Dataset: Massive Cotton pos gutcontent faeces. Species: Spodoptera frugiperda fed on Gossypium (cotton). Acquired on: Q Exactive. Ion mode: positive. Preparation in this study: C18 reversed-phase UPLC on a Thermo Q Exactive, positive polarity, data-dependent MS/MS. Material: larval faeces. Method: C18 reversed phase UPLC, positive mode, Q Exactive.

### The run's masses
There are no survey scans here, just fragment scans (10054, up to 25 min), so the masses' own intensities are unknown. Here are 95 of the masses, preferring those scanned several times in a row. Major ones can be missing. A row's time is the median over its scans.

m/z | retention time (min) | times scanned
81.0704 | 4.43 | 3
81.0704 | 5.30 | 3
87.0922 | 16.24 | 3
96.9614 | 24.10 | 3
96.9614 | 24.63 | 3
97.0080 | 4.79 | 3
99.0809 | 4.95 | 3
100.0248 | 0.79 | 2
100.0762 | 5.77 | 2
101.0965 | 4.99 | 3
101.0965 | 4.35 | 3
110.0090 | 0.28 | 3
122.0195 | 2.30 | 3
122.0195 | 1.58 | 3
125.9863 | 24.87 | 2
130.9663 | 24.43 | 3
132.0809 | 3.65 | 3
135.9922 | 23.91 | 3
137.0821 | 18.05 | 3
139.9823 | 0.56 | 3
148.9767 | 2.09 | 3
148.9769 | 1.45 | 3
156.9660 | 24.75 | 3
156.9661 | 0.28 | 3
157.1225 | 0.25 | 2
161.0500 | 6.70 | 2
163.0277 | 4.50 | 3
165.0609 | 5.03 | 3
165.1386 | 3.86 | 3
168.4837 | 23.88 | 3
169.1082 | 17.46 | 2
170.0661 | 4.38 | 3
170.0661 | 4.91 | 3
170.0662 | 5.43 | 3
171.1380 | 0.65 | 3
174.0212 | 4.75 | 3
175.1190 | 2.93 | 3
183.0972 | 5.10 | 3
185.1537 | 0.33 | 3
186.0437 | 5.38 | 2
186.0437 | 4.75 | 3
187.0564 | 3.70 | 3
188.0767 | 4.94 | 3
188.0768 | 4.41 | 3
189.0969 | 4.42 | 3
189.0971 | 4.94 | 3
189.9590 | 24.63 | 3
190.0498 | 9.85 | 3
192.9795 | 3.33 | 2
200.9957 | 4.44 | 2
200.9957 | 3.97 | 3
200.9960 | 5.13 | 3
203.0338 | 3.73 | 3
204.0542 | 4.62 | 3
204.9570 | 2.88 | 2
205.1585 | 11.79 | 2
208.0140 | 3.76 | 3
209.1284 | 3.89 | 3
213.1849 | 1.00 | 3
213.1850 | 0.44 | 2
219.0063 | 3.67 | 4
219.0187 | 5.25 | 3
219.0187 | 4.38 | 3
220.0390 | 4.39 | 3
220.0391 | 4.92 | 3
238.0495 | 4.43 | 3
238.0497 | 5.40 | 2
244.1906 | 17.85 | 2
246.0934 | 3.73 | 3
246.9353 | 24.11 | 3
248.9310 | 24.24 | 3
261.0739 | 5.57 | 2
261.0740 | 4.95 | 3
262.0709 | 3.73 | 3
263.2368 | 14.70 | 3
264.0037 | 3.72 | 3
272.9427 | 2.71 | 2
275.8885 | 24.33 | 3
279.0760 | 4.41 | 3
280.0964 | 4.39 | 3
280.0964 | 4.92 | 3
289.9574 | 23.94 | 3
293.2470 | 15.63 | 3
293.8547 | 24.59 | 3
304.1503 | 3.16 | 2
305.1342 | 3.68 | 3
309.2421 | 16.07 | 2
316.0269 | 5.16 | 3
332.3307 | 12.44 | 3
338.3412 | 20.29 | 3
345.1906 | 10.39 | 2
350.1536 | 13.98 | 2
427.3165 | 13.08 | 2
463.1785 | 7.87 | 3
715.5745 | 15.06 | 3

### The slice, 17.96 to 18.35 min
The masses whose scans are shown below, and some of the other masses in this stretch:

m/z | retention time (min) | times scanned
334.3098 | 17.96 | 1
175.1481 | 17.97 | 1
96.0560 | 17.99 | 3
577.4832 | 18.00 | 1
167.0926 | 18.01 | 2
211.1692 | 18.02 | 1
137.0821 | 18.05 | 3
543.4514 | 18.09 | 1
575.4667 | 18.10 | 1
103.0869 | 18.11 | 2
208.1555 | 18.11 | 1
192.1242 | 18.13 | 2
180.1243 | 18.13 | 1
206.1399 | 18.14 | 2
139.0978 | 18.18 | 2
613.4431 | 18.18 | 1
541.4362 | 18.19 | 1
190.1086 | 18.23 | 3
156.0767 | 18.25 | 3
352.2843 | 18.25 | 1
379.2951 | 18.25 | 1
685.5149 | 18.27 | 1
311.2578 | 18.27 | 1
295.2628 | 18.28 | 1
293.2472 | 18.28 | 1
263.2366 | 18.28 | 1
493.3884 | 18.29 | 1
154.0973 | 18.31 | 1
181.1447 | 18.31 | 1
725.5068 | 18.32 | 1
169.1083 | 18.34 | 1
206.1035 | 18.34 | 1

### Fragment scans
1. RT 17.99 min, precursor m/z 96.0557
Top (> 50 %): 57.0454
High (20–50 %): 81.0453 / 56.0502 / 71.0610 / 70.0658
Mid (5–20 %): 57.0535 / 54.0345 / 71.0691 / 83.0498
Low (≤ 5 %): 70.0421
Ion formula probably C4H6N3+.
Annotated peaks:
- 57.0454 = C2H5N2+ (C2HN lost)
- 56.0502 = C3H6N+ (CN2 lost)
- 54.0345 = C3H4N+ (CH2N2 lost)

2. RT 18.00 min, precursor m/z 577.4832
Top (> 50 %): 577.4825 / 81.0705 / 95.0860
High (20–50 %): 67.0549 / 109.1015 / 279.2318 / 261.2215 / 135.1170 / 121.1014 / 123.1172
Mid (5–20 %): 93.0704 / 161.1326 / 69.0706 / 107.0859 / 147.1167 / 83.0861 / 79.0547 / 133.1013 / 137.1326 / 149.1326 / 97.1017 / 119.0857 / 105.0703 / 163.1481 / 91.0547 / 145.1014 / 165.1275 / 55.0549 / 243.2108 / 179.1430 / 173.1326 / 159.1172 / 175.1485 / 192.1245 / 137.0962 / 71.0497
Ranked ion formulas (unconfirmed): C36H65O5+, score 0.84. Under C36H65O5+: fragment formulas: 279.2318 C18H31O2+, 261.2215 C18H29O+, 243.2108 C18H27+, 179.1430 C12H19O+, 175.1485 C13H19+, 173.1326 C13H17+, 165.1275 C11H17O+, 163.1481 C12H19+, 161.1326 C12H17+, 159.1172 C12H15+, 149.1326 C11H17+, 147.1167 C11H15+, 145.1014 C11H13+, 137.1326 C10H17+, 137.0962 C9H13O+, 135.1170 C10H15+, 133.1013 C10H13+, 123.1172 C9H15+, 121.1014 C9H13+, 119.0857 C9H11+, 109.1015 C8H13+, 107.0859 C8H11+, 105.0703 C8H9+, 97.1017 C7H13+, 95.0860 C7H11+, 93.0704 C7H9+, 91.0547 C7H7+, 83.0861 C6H11+, 81.0705 C6H9+, 79.0547 C6H7+, 71.0497 C4H7O+, 69.0706 C5H9+, 67.0549 C5H7+, 55.0549 C4H7+.

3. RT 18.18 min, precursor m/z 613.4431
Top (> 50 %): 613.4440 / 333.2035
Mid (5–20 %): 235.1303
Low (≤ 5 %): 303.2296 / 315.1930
Ranked ion formulas (unconfirmed): C33H61N2O8+, score 0.11.

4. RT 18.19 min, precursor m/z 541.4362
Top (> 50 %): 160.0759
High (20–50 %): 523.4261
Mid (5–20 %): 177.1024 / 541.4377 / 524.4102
Ion formula probably C34H57N2O3+.
Annotated peaks:
- 541.4377 = C34H57N2O3+ (precursor)
- 524.4102 = C34H54NO3+ (NH3 lost)
- 523.4261 = C34H55N2O2+ (H2O lost)
- 177.1024 = C10H13N2O+
- 160.0759 = C10H10NO+

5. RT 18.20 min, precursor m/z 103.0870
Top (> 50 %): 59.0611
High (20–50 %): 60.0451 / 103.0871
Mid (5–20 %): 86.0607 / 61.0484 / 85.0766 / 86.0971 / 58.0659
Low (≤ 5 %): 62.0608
C4H11N2O+; most likely C4H10N2O as [M+H]+. No structure assigned.
Chance of each structure for C4H10N2O [M+H]+:
- 9% 2,5-dimethyl-1,3,4-oxadiazolidine, CC1NNC(C)O1
- 3% 3,5-dimethyl-1,2,4-oxadiazolidine, CC1NOC(C)N1
- 88% something else
Annotated peaks:
- 103.0871 = C4H11N2O+ (precursor)
- 86.0607 = C4H8NO+ (NH3 lost)
- 85.0766 = C4H9N2+ (H2O lost)
- 60.0451 = C2H6NO+ (C2H5N lost)
- 59.0611 = C2H7N2+ (C2H4O lost)
- 58.0659 = C3H8N+ (CH3NO lost)

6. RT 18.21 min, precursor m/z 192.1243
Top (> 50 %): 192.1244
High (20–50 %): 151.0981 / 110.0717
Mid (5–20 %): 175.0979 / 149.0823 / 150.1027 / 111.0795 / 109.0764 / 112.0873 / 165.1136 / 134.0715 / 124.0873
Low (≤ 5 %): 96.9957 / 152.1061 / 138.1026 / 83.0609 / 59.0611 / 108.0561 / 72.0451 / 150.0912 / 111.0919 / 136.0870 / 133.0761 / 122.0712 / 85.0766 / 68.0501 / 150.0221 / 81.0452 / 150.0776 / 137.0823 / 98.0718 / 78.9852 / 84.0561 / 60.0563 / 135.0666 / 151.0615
The ion is C9H14N5+.
Annotated peaks:
- 192.1244 = C9H14N5+ (precursor)
- 175.0979 = C9H11N4+ (NH3 lost)
- 165.1136 = C8H13N4+ (HCN lost)
- 152.1061 = C7H12N4+•
- 151.0981 = C7H11N4+ (C2H3N lost)
- 150.1027 = C8H12N3+ (CH2N2 lost)
- 150.0912 = C7H10N4+•
- 150.0776 = C6H8N5+ (C3H6 lost)
- 149.0823 = C7H9N4+ (C2H5N lost)
- 138.1026 = C7H12N3+ (C2H2N2 lost)
- 137.0823 = C6H9N4+ (C3H5N lost)
- 136.0870 = C7H10N3+ (C2H4N2 lost)
- 135.0666 = C6H7N4+ (C3H7N lost)
- 134.0715 = C7H8N3+ (C2H6N2 lost)
- 133.0761 = C8H9N2+ (CH5N3 lost)
- 124.0873 = C6H10N3+ (C3H4N2 lost)
- 122.0712 = C6H8N3+ (C3H6N2 lost)
- 112.0873 = C5H10N3+ (C4H4N2 lost)
- 111.0919 = C6H11N2+ (C3H3N3 lost)
- 110.0717 = C5H8N3+ (C4H6N2 lost)
- 109.0764 = C6H9N2+ (C3H5N3 lost)
- 108.0561 = C5H6N3+ (C4H8N2 lost)
- 98.0718 = C4H8N3+ (C5H6N2 lost)
- 85.0766 = C4H9N2+
- 84.0561 = C3H6N3+
- 83.0609 = C4H7N2+
- 81.0452 = C4H5N2+
- 68.0501 = C4H6N+
- 59.0611 = C2H7N2+

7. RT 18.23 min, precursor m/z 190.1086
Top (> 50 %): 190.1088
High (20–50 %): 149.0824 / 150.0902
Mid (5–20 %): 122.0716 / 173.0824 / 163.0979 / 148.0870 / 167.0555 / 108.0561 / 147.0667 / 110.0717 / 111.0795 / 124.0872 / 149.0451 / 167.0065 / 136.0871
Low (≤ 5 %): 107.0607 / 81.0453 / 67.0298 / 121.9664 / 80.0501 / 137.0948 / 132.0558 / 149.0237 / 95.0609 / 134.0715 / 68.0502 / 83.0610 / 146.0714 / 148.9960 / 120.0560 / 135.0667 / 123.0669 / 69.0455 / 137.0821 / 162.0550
The ion is C9H12N5+.
Annotated peaks:
- 190.1088 = C9H12N5+ (precursor)
- 173.0824 = C9H9N4+ (NH3 lost)
- 163.0979 = C8H11N4+ (HCN lost)
- 150.0902 = C7H10N4+•
- 149.0824 = C7H9N4+ (C2H3N lost)
- 148.0870 = C8H10N3+ (CH2N2 lost)
- 147.0667 = C7H7N4+ (C2H5N lost)
- 146.0714 = C8H8N3+ (CH4N2 lost)
- 136.0871 = C7H10N3+ (C2H2N2 lost)
- 135.0667 = C6H7N4+ (C3H5N lost)
- 134.0715 = C7H8N3+ (C2H4N2 lost)
- 132.0558 = C7H6N3+ (C2H6N2 lost)
- 124.0872 = C6H10N3+ (C3H2N2 lost)
- 122.0716 = C6H8N3+ (C3H4N2 lost)
- 120.0560 = C6H6N3+ (C3H6N2 lost)
- 110.0717 = C5H8N3+ (C4H4N2 lost)
- 108.0561 = C5H6N3+ (C4H6N2 lost)
- 107.0607 = C6H7N2+ (C3H5N3 lost)
- 95.0609 = C5H7N2+ (C4H5N3 lost)
- 83.0610 = C4H7N2+
- 81.0453 = C4H5N2+
- 80.0501 = C5H6N+
- 68.0502 = C4H6N+
- 67.0298 = C3H3N2+

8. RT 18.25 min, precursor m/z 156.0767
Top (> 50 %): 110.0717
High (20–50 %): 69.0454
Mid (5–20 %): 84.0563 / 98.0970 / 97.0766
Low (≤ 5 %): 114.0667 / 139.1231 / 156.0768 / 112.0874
C6H10N3O2+; most likely C6H9N3O2 as [M+H]+. No structure assigned.
Chance of each structure for C6H9N3O2 [M+H]+:
- 13% histidine, NC(Cc1c[nH]cn1)C(=O)O
- 7% 3-(1-Pyrazolyl)-alanine, NC(Cn1cccn1)C(=O)O
- 7% 2-(pyrazol-1-ylamino)propanoic acid, CC(Nn1cccn1)C(=O)O
- 73% something else
Annotated peaks:
- 156.0768 = C6H10N3O2+ (precursor)
- 114.0667 = C4H8N3O+ (C2H2O lost)
- 110.0717 = C5H8N3+ (CH2O2 lost)
- 97.0766 = C5H9N2+ (CHNO2 lost)
- 84.0563 = C3H6N3+ (C3H4O2 lost)
- 69.0454 = C3H5N2+ (C3H5NO2 lost)

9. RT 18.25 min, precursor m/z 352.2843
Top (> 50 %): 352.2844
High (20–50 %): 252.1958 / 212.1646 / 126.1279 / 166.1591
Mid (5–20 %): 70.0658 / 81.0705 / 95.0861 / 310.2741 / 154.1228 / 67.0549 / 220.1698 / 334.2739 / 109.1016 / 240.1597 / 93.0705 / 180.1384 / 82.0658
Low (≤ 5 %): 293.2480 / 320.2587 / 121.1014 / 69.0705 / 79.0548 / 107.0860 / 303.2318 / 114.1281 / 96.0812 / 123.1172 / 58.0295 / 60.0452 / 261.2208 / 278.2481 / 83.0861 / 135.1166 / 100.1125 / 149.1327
The ion is C21H38NO3+.
Annotated peaks:
- 352.2844 = C21H38NO3+ (precursor)
- 334.2739 = C21H36NO2+ (H2O lost)
- 320.2587 = C20H34NO2+ (CH4O lost)
- 310.2741 = C19H36NO2+ (C2H2O lost)
- 303.2318 = C20H31O2+
- 293.2480 = C19H33O2+ (C2H5NO lost)
- 278.2481 = C18H32NO+ (C3H6O2 lost)
- 252.1958 = C15H26NO2+
- 240.1597 = C13H22NO3+
- 220.1698 = C14H22NO+
- 212.1646 = C12H22NO2+
- 180.1384 = C11H18NO+
- 166.1591 = C11H20N+
- 154.1228 = C9H16NO+
- 149.1327 = C11H17+
- 135.1166 = C10H15+
- 126.1279 = C8H16N+
- 123.1172 = C9H15+
- 121.1014 = C9H13+
- 114.1281 = C7H16N+
- 109.1016 = C8H13+
- 107.0860 = C8H11+
- 100.1125 = C6H14N+
- 96.0812 = C6H10N+
- 95.0861 = C7H11+
- 93.0705 = C7H9+
- 83.0861 = C6H11+
- 82.0658 = C5H8N+
- 81.0705 = C6H9+
- 79.0548 = C6H7+
- 70.0658 = C4H8N+
- 69.0705 = C5H9+
- 67.0549 = C5H7+
- 60.0452 = C2H6NO+
- 58.0295 = C2H4NO+

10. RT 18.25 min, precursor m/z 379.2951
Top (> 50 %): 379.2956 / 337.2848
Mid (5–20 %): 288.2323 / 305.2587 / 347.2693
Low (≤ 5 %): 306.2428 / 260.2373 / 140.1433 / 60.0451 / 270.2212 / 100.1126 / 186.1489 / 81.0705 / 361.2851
Ion formula probably C22H39N2O3+.
Annotated peaks:
- 379.2956 = C22H39N2O3+ (precursor)
- 347.2693 = C21H35N2O2+ (CH4O lost)
- 337.2848 = C20H37N2O2+ (C2H2O lost)
- 306.2428 = C19H32NO2+ (C3H7NO lost)
- 305.2587 = C19H33N2O+ (C3H6O2 lost)
- 288.2323 = C19H30NO+ (C3H9NO2 lost)
- 260.2373 = C18H30N+
- 140.1433 = C9H18N+

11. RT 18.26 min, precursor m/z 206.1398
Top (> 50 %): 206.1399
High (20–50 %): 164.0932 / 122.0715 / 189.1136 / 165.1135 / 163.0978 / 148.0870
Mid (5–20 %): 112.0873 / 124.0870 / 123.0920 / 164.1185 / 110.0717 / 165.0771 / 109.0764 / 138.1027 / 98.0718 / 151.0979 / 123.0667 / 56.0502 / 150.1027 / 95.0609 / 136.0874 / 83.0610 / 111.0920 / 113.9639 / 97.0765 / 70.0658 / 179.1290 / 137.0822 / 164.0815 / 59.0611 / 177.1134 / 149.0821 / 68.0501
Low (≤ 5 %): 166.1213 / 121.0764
Ion formula probably C10H16N5+.
Annotated peaks:
- 206.1399 = C10H16N5+ (precursor)
- 189.1136 = C10H13N4+ (NH3 lost)
- 179.1290 = C9H15N4+ (HCN lost)
- 166.1213 = C8H14N4+•
- 165.1135 = C8H13N4+ (C2H3N lost)
- 164.1185 = C9H14N3+ (CH2N2 lost)
- 164.0932 = C7H10N5+ (C3H6 lost)
- 163.0978 = C8H11N4+ (C2H5N lost)
- 151.0979 = C7H11N4+ (C3H5N lost)
- 150.1027 = C8H12N3+ (C2H4N2 lost)
- 149.0821 = C7H9N4+ (C3H7N lost)
- 148.0870 = C8H10N3+ (C2H6N2 lost)
- 138.1027 = C7H12N3+ (C3H4N2 lost)
- 137.0822 = C6H9N4+ (C4H7N lost)
- 136.0874 = C7H10N3+ (C3H6N2 lost)
- 124.0870 = C6H10N3+ (C4H6N2 lost)
- 123.0920 = C7H11N2+ (C3H5N3 lost)
- 123.0667 = C5H7N4+ (C5H9N lost)
- 122.0715 = C6H8N3+ (C4H8N2 lost)
- 121.0764 = C7H9N2+ (C3H7N3 lost)
- 112.0873 = C5H10N3+ (C5H6N2 lost)
- 111.0920 = C6H11N2+ (C4H5N3 lost)
- 110.0717 = C5H8N3+ (C5H8N2 lost)
- 109.0764 = C6H9N2+ (C4H7N3 lost)
- 98.0718 = C4H8N3+
- 97.0765 = C5H9N2+
- 95.0609 = C5H7N2+
- 83.0610 = C4H7N2+
- 70.0658 = C4H8N+
- 68.0501 = C4H6N+
- 59.0611 = C2H7N2+
- 56.0502 = C3H6N+

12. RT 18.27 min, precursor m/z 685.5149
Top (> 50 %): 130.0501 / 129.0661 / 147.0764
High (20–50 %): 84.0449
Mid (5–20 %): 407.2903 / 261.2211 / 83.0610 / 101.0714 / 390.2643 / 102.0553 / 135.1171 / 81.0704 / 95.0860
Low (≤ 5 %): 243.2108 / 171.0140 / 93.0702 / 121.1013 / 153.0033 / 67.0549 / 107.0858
C41H69N2O6+; most likely C41H68N2O6 as [M+H]+. No structure assigned. Likely class: Carboxylic acids and derivatives.
Annotated peaks:
- 407.2903 = C23H39N2O4+
- 390.2643 = C23H36NO4+
- 243.2108 = C18H27+
- 147.0764 = C5H11N2O3+
- 135.1171 = C10H15+
- 130.0501 = C5H8NO3+
- 129.0661 = C5H9N2O2+
- 102.0553 = C4H8NO2+
- 101.0714 = C4H9N2O+
- 95.0860 = C7H11+
- 93.0702 = C7H9+
- 84.0449 = C4H6NO+
- 83.0610 = C4H7N2+
- 81.0704 = C6H9+

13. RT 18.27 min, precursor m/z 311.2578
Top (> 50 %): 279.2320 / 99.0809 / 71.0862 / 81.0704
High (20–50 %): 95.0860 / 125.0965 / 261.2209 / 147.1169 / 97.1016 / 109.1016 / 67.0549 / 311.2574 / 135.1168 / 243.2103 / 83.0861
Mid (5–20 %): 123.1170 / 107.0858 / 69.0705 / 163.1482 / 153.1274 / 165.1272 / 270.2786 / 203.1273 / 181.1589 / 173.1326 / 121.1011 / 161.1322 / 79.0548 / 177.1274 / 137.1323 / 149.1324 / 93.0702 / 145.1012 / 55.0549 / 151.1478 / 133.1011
Tentatively the lipid FA 18:2;O methyl ester (C19H34O3, [M+H]+).
Annotated peaks:
- 311.2574 = C19H35O3+ (precursor)
- 279.2320 = C18H31O2+ (CH4O lost)
- 181.1589 = C12H21O+
- 165.1272 = C11H17O+
- 163.1482 = C12H19+
- 161.1322 = C12H17+
- 153.1274 = C10H17O+
- 151.1478 = C11H19+
- 149.1324 = C11H17+
- 147.1169 = C11H15+
- 145.1012 = C11H13+
- 137.1323 = C10H17+
- 135.1168 = C10H15+
- 133.1011 = C10H13+
- 125.0965 = C8H13O+
- 123.1170 = C9H15+
- 121.1011 = C9H13+
- 109.1016 = C8H13+
- 107.0858 = C8H11+
- 99.0809 = C6H11O+
- 97.1016 = C7H13+
- 95.0860 = C7H11+
- 93.0702 = C7H9+
- 83.0861 = C6H11+
- 81.0704 = C6H9+
- 79.0548 = C6H7+
- 71.0862 = C5H11+
- 69.0705 = C5H9+
- 67.0549 = C5H7+
- 55.0549 = C4H7+

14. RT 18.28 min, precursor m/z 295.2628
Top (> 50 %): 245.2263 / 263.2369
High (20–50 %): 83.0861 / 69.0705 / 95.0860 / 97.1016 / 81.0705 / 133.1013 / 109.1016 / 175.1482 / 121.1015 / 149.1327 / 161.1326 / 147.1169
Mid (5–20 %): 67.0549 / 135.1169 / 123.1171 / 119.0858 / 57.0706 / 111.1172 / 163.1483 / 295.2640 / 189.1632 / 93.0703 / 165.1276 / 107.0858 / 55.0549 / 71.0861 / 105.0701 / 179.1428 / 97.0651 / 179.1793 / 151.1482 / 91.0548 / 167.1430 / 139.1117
Tentatively the lipid FA 18:1;O methyl ester (C19H36O3, [M+H-H2O]+).
Annotated peaks:
- 295.2640 = C19H35O2+ (precursor)
- 263.2369 = C18H31O+ (CH4O lost)
- 245.2263 = C18H29+
- 179.1793 = C13H23+
- 179.1428 = C12H19O+
- 167.1430 = C11H19O+
- 165.1276 = C11H17O+
- 163.1483 = C12H19+
- 161.1326 = C12H17+
- 151.1482 = C11H19+
- 149.1327 = C11H17+
- 147.1169 = C11H15+
- 139.1117 = C9H15O+
- 135.1169 = C10H15+
- 133.1013 = C10H13+
- 123.1171 = C9H15+
- 121.1015 = C9H13+
- 119.0858 = C9H11+
- 111.1172 = C8H15+
- 109.1016 = C8H13+
- 107.0858 = C8H11+
- 105.0701 = C8H9+
- 97.1016 = C7H13+
- 97.0651 = C6H9O+
- 95.0860 = C7H11+
- 93.0703 = C7H9+
- 91.0548 = C7H7+
- 83.0861 = C6H11+
- 81.0705 = C6H9+
- 71.0861 = C5H11+
- 69.0705 = C5H9+
- 67.0549 = C5H7+
- 57.0706 = C4H9+
- 55.0549 = C4H7+

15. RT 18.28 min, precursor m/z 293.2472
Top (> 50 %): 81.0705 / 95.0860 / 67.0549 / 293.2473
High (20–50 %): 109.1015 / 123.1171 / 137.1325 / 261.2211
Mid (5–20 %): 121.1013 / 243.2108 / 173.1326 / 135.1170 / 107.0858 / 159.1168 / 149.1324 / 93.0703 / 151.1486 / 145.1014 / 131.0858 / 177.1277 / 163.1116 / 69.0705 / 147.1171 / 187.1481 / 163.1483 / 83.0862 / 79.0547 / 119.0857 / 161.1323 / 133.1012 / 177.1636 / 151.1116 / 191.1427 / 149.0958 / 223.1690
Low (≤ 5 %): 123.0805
Appears at about the same time as scan 13, and together they fit one molecule, C19H34O3, as [M+H]+ there and [M+H-H2O]+ here. Going by this scan only: Tentatively the lipid FA 18:3 methyl ester (C19H32O2, [M+H]+).
Annotated peaks:
- 293.2473 = C19H33O2+ (precursor)
- 261.2211 = C18H29O+ (CH4O lost)
- 243.2108 = C18H27+
- 223.1690 = C14H23O2+ (C5H10 lost)
- 191.1427 = C13H19O+
- 177.1636 = C13H21+
- 177.1277 = C12H17O+
- 163.1483 = C12H19+
- 163.1116 = C11H15O+
- 161.1323 = C12H17+
- 159.1168 = C12H15+
- 151.1486 = C11H19+
- 151.1116 = C10H15O+
- 149.1324 = C11H17+
- 149.0958 = C10H13O+
- 147.1171 = C11H15+
- 145.1014 = C11H13+
- 137.1325 = C10H17+
- 135.1170 = C10H15+
- 133.1012 = C10H13+
- 131.0858 = C10H11+
- 123.1171 = C9H15+
- 123.0805 = C8H11O+
- 121.1013 = C9H13+
- 119.0857 = C9H11+
- 109.1015 = C8H13+
- 107.0858 = C8H11+
- 95.0860 = C7H11+
- 93.0703 = C7H9+
- 83.0862 = C6H11+
- 81.0705 = C6H9+
- 79.0547 = C6H7+
- 69.0705 = C5H9+
- 67.0549 = C5H7+

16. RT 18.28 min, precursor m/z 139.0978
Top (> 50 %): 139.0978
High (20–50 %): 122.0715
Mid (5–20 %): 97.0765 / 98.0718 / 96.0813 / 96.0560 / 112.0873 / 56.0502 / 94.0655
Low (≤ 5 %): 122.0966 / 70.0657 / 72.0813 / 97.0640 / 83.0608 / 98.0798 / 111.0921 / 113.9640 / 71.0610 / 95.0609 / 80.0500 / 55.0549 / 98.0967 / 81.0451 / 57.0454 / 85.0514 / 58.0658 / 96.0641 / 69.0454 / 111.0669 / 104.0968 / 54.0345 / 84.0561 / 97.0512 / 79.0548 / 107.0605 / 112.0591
The ion is C6H11N4+.
Annotated peaks:
- 139.0978 = C6H11N4+ (precursor)
- 122.0715 = C6H8N3+ (NH3 lost)
- 112.0873 = C5H10N3+ (HCN lost)
- 111.0669 = C4H7N4+ (C2H4 lost)
- 98.0718 = C4H8N3+ (C2H3N lost)
- 97.0765 = C5H9N2+ (CH2N2 lost)
- 96.0560 = C4H6N3+ (C2H5N lost)
- 95.0609 = C5H7N2+ (CH4N2 lost)
- 84.0561 = C3H6N3+ (C3H5N lost)
- 83.0608 = C4H7N2+ (C2H4N2 lost)
- 81.0451 = C4H5N2+ (C2H6N2 lost)
- 80.0500 = C5H6N+ (CH5N3 lost)
- 72.0813 = C4H10N+ (C2HN3 lost)
- 71.0610 = C3H7N2+ (C3H4N2 lost)
- 70.0657 = C4H8N+ (C2H3N3 lost)
- 69.0454 = C3H5N2+ (C3H6N2 lost)
- 58.0658 = C3H8N+ (C3H3N3 lost)
- 57.0454 = C2H5N2+ (C4H6N2 lost)
- 56.0502 = C3H6N+ (C3H5N3 lost)
- 55.0549 = C4H7+ (C2H4N4 lost)
- 54.0345 = C3H4N+ (C3H7N3 lost)

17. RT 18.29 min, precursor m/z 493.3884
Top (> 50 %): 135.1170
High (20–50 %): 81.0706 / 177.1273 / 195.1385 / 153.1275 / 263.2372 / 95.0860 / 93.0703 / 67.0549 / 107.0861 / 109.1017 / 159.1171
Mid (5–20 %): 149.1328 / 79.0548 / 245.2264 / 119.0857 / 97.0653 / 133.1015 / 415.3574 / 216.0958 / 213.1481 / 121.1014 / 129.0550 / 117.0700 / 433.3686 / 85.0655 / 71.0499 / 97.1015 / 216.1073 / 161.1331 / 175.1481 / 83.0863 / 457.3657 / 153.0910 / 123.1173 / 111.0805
Ion formula probably C30H53O5+.
Chance of each structure for C30H52O5 [M+H]+:
- 14% Teurilene, CC(C)=CCCC(C)(O)C1CCC(C)(C2CCC(C3(C)CCC(C(C)(O)CCC=C(C)C)O3)O2)O1
- 4% CC(C)=CCCC(C)=CCCC(C)(O)C1CCC(C2(C)CCC(C3(C)CCC(C(C)(C)O)O3)O2)O1
- 82% something else
Annotated peaks:
- 433.3686 = C28H49O3+ (C2H4O2 lost)
- 415.3574 = C28H47O2+ (C2H6O3 lost)
- 263.2372 = C18H31O+
- 245.2264 = C18H29+
- 195.1385 = C12H19O2+
- 177.1273 = C12H17O+
- 175.1481 = C13H19+
- 161.1331 = C12H17+
- 159.1171 = C12H15+
- 153.1275 = C10H17O+
- 153.0910 = C9H13O2+
- 149.1328 = C11H17+
- 135.1170 = C10H15+
- 133.1015 = C10H13+
- 129.0550 = C6H9O3+
- 123.1173 = C9H15+
- 121.1014 = C9H13+
- 119.0857 = C9H11+
- 117.0700 = C9H9+
- 111.0805 = C7H11O+
- 109.1017 = C8H13+
- 107.0861 = C8H11+
- 97.1015 = C7H13+
- 97.0653 = C6H9O+
- 95.0860 = C7H11+
- 93.0703 = C7H9+
- 85.0655 = C5H9O+
- 83.0863 = C6H11+
- 81.0706 = C6H9+
- 79.0548 = C6H7+
- 71.0499 = C4H7O+
- 67.0549 = C5H7+

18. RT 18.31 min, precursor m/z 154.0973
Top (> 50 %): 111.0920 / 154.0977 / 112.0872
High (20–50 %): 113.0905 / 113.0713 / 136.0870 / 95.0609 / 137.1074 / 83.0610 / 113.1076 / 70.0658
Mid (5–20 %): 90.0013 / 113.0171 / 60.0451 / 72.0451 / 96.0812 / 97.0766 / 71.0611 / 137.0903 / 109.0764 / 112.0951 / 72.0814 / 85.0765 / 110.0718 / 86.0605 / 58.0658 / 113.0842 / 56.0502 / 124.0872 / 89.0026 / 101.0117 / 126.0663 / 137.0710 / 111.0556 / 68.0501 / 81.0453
The ion is C7H12N3O+.
Annotated peaks:
- 154.0977 = C7H12N3O+ (precursor)
- 137.0710 = C7H9N2O+ (NH3 lost)
- 136.0870 = C7H10N3+ (H2O lost)
- 126.0663 = C5H8N3O+ (C2H4 lost)
- 124.0872 = C6H10N3+ (CH2O lost)
- 113.0713 = C5H9N2O+ (C2H3N lost)
- 112.0872 = C5H10N3+ (C2H2O lost)
- 111.0920 = C6H11N2+ (HNCO lost)
- 111.0556 = C5H7N2O+ (C2H5N lost)
- 110.0718 = C5H8N3+ (C2H4O lost)
- 109.0764 = C6H9N2+ (CH3NO lost)
- 97.0766 = C5H9N2+ (C2H3NO lost)
- 96.0812 = C6H10N+ (CH2N2O lost)
- 95.0609 = C5H7N2+ (C2H5NO lost)
- 86.0605 = C4H8NO+ (C3H4N2 lost)
- 85.0765 = C4H9N2+ (C3H3NO lost)
- 83.0610 = C4H7N2+ (C3H5NO lost)
- 81.0453 = C4H5N2+ (C3H7NO lost)
- 72.0814 = C4H10N+ (C3H2N2O lost)
- 72.0451 = C3H6NO+ (C4H6N2 lost)
- 71.0611 = C3H7N2+ (C4H5NO lost)
- 70.0658 = C4H8N+ (C3H4N2O lost)
- 68.0501 = C4H6N+ (C3H6N2O lost)
- 60.0451 = C2H6NO+ (C5H6N2 lost)
- 58.0658 = C3H8N+ (C4H4N2O lost)
- 56.0502 = C3H6N+ (C4H6N2O lost)

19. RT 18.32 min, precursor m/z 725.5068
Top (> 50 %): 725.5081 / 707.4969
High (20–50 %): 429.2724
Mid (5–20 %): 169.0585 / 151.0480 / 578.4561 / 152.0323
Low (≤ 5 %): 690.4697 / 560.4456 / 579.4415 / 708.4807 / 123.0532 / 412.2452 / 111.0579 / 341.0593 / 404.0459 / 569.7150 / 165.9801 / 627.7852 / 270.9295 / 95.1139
Ranked ion formulas (unconfirmed): C38H69N4O9+, score 0.21.

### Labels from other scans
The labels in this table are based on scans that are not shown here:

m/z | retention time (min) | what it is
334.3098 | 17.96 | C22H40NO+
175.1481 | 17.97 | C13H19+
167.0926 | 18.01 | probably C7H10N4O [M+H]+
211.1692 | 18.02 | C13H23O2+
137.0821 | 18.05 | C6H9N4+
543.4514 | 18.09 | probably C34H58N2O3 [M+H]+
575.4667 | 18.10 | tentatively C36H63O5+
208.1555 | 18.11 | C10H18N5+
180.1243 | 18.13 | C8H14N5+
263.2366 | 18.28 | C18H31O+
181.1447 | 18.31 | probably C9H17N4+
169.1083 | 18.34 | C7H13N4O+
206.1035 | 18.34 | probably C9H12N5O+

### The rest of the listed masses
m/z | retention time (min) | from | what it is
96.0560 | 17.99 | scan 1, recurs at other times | tentatively C4H6N3+ (perhaps background, or a peak's tail)
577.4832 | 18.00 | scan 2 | unassigned
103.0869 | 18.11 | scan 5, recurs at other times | probably C4H10N2O [M+H]+ (perhaps background, or a peak's tail)
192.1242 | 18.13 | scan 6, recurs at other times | C9H14N5+ (perhaps background, or a peak's tail)
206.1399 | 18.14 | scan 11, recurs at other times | tentatively C10H16N5+ (perhaps background, or a peak's tail)
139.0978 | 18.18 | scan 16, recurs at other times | C6H11N4+ (perhaps background, or a peak's tail)
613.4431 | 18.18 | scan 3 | unassigned
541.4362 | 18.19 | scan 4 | tentatively C34H57N2O3+
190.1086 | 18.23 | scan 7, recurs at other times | C9H12N5+ (perhaps background, or a peak's tail)
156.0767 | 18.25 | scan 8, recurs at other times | probably C6H9N3O2 [M+H]+ (perhaps background, or a peak's tail)
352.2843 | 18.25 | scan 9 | C21H38NO3+
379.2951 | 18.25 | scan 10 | tentatively C22H39N2O3+
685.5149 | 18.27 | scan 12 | probably C41H68N2O6 [M+H]+
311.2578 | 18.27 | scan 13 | tentatively FA 18:2;O methyl ester, C19H34O3 [M+H]+
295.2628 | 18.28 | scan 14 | tentatively FA 18:1;O methyl ester, C19H36O3 [M+H-H2O]+
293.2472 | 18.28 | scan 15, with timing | tentatively FA 18:3 methyl ester, C19H32O2 [M+H]+, though it may just be [M+H-H2O]+ of the molecule that gives 311.2578 (tentatively FA 18:2;O methyl ester)
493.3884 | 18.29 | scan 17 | tentatively C30H53O5+
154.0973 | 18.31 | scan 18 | C7H12N3O+
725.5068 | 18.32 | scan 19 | unassigned